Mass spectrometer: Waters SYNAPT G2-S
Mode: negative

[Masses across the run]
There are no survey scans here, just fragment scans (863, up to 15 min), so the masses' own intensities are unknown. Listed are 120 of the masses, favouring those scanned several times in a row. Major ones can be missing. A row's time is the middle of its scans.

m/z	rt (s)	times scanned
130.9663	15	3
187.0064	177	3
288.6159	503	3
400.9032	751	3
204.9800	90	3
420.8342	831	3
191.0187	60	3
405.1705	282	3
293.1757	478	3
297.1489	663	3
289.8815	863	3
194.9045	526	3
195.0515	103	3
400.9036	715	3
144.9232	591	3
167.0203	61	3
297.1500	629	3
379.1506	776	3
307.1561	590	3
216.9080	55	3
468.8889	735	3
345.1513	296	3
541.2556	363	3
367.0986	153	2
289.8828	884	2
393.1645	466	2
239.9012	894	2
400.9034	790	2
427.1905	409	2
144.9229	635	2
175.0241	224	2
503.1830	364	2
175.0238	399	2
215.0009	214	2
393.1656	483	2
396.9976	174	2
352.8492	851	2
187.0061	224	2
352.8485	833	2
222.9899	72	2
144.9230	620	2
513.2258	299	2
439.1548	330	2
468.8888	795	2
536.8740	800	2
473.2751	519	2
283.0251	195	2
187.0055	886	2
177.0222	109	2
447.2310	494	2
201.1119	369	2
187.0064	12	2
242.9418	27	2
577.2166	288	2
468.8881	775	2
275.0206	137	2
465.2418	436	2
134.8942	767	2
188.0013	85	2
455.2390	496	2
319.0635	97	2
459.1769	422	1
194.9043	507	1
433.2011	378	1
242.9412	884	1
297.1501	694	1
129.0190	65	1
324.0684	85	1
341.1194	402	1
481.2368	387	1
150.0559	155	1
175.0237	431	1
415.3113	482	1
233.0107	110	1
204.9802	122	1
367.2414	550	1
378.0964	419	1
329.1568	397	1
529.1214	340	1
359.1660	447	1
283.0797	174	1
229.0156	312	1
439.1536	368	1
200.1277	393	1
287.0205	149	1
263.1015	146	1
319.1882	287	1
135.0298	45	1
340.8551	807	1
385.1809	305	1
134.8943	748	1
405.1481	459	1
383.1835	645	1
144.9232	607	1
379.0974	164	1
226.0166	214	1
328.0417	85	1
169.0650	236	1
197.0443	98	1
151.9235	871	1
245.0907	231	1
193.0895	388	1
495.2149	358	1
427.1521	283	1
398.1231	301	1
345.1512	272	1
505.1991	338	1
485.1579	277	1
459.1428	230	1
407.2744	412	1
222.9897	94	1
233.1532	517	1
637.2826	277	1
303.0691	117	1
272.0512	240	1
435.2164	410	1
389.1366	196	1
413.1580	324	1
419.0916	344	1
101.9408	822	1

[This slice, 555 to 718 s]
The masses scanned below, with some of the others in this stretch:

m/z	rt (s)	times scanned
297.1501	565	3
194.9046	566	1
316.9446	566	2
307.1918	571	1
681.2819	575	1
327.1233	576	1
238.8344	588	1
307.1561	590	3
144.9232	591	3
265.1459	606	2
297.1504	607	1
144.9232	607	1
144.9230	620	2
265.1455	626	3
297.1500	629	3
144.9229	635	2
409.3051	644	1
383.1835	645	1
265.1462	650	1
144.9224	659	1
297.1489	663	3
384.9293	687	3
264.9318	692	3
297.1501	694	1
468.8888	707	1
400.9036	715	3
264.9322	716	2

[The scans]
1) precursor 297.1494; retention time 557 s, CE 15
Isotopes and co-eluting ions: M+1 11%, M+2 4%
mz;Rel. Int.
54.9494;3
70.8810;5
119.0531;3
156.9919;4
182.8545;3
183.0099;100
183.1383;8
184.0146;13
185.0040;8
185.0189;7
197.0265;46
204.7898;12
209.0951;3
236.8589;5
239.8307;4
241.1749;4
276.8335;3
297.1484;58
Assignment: Tentative composition C19H21O3-. This scan alone may not settle the call. Confidence 0.69.

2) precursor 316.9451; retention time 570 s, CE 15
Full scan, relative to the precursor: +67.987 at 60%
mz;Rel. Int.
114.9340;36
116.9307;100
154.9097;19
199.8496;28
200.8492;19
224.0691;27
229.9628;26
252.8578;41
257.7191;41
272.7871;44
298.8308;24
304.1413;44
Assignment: Likely inorganic or metal-containing ion. This scan alone may not settle the call. Confidence 0.75.

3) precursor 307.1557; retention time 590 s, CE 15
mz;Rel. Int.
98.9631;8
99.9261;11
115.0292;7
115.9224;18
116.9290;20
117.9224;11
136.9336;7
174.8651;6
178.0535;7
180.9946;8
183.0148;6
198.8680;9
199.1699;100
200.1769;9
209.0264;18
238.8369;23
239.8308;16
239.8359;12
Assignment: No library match. Ranked ion formulas (unconfirmed): C17H23O5- 0.08. The spectrum may be mixed.

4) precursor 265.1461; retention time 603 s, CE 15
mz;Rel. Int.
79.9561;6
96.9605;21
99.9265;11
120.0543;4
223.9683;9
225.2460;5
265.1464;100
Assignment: Composition C12H25O4S-; not identified further. This scan alone may not settle the call. The spectrum may be mixed.

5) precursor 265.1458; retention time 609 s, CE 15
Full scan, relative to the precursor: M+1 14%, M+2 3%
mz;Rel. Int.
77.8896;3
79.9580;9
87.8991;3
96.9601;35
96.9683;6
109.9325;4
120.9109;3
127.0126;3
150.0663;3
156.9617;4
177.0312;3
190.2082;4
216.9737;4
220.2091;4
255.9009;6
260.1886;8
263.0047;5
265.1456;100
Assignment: Composition C12H25O4S-; not identified further. This scan alone may not settle the call.

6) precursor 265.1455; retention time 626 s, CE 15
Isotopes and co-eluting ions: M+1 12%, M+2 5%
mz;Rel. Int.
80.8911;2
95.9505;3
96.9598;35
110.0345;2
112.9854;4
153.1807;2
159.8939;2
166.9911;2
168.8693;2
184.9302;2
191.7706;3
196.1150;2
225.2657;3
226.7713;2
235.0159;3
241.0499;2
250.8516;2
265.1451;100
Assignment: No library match. Ranked ion formulas (unconfirmed): C12H25O4S- 0.10.

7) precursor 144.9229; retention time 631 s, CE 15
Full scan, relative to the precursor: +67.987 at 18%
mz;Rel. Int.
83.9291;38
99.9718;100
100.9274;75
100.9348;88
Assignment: Likely inorganic or metal-containing ion. This scan alone may not settle the call. Confidence 0.74.

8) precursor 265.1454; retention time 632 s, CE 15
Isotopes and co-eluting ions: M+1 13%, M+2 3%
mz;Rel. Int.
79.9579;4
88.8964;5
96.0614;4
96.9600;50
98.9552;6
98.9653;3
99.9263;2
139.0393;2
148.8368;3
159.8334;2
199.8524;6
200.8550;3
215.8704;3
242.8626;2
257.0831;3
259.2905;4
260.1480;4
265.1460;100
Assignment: Composition C12H25O4S-; not identified further. Confidence 0.97. Class: Organic sulfuric acids and derivatives. This scan alone may not settle the call.
Annotated peaks: 96.9600 HO4S-; 265.1460 C12H25O4S- precursor

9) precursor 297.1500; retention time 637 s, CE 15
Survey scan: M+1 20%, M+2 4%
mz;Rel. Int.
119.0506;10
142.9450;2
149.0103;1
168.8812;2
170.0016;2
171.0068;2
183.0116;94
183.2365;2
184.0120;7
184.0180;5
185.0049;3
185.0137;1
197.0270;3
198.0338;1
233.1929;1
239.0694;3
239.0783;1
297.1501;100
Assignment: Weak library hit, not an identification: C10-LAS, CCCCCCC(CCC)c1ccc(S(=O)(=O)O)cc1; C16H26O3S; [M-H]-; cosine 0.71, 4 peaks. Ranked ion formulas (unconfirmed): C16H22FO4- 0.75. Top candidate: [M-H]- of C16H23FO4.

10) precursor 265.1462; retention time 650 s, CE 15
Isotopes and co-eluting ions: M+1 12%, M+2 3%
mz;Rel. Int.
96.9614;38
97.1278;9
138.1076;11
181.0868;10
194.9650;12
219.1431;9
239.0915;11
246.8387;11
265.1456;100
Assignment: Composition C12H25O4S-; not identified further. This scan alone may not settle the call.

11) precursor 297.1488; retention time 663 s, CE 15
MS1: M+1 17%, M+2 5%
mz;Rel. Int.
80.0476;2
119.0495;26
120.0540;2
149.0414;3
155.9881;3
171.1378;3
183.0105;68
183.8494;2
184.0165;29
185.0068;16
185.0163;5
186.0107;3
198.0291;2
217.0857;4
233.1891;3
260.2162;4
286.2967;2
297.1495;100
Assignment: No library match. Ranked ion formulas (unconfirmed): C19H21O3- 0.95. Top candidate: [M-H]- of C19H22O3. Assuming C19H21O3-: assigned product ions: 217.0857 C13H13O3-, 119.0495 C8H7O-.

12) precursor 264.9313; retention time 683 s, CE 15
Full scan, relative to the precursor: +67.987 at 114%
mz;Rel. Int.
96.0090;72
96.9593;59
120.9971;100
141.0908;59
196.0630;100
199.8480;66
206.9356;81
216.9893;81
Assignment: Likely inorganic or metal-containing ion. This scan alone may not settle the call. Confidence 0.77.

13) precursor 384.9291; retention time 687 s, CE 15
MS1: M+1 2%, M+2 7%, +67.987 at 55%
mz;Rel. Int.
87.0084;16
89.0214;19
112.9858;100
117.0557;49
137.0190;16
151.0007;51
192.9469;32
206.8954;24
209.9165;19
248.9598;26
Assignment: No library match. No confident formula.

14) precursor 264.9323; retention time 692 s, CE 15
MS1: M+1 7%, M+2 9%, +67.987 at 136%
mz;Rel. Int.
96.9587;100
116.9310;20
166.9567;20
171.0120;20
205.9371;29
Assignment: Likely inorganic or metal-containing ion. This scan alone may not settle the call. Confidence 0.78.

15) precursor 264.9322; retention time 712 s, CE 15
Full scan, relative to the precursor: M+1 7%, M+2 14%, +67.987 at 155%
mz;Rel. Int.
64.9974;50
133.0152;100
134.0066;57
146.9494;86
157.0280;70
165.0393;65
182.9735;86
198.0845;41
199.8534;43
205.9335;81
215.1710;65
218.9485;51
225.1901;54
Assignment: Likely inorganic or metal-containing ion. This scan alone may not settle the call. Confidence 0.78.

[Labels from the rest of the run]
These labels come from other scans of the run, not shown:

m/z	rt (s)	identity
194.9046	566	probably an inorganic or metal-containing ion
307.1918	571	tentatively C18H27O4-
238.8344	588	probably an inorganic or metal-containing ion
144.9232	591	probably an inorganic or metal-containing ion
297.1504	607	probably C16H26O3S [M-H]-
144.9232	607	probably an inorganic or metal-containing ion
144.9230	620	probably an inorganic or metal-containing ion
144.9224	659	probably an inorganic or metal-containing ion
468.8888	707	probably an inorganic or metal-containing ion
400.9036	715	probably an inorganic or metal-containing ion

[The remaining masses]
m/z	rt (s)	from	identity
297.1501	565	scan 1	tentatively C19H21O3-
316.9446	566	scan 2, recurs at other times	probably an inorganic or metal-containing ion (perhaps background, or a peak's tail)
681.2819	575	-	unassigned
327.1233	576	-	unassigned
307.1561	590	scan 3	unassigned
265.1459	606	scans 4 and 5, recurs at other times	probably C12H25O4S- (the spectrum may be mixed) (perhaps background, or a peak's tail)
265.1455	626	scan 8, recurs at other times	probably C12H25O4S- (perhaps background, or a peak's tail)
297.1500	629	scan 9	unassigned
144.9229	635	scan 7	probably an inorganic or metal-containing ion
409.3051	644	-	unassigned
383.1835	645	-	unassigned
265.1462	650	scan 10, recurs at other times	probably C12H25O4S- (perhaps background, or a peak's tail)
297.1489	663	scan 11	unassigned
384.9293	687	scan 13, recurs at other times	unassigned (perhaps background, or a peak's tail)
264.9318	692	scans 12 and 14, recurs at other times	probably an inorganic or metal-containing ion (perhaps background, or a peak's tail)
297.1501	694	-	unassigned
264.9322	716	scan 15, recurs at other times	probably an inorganic or metal-containing ion (perhaps background, or a peak's tail)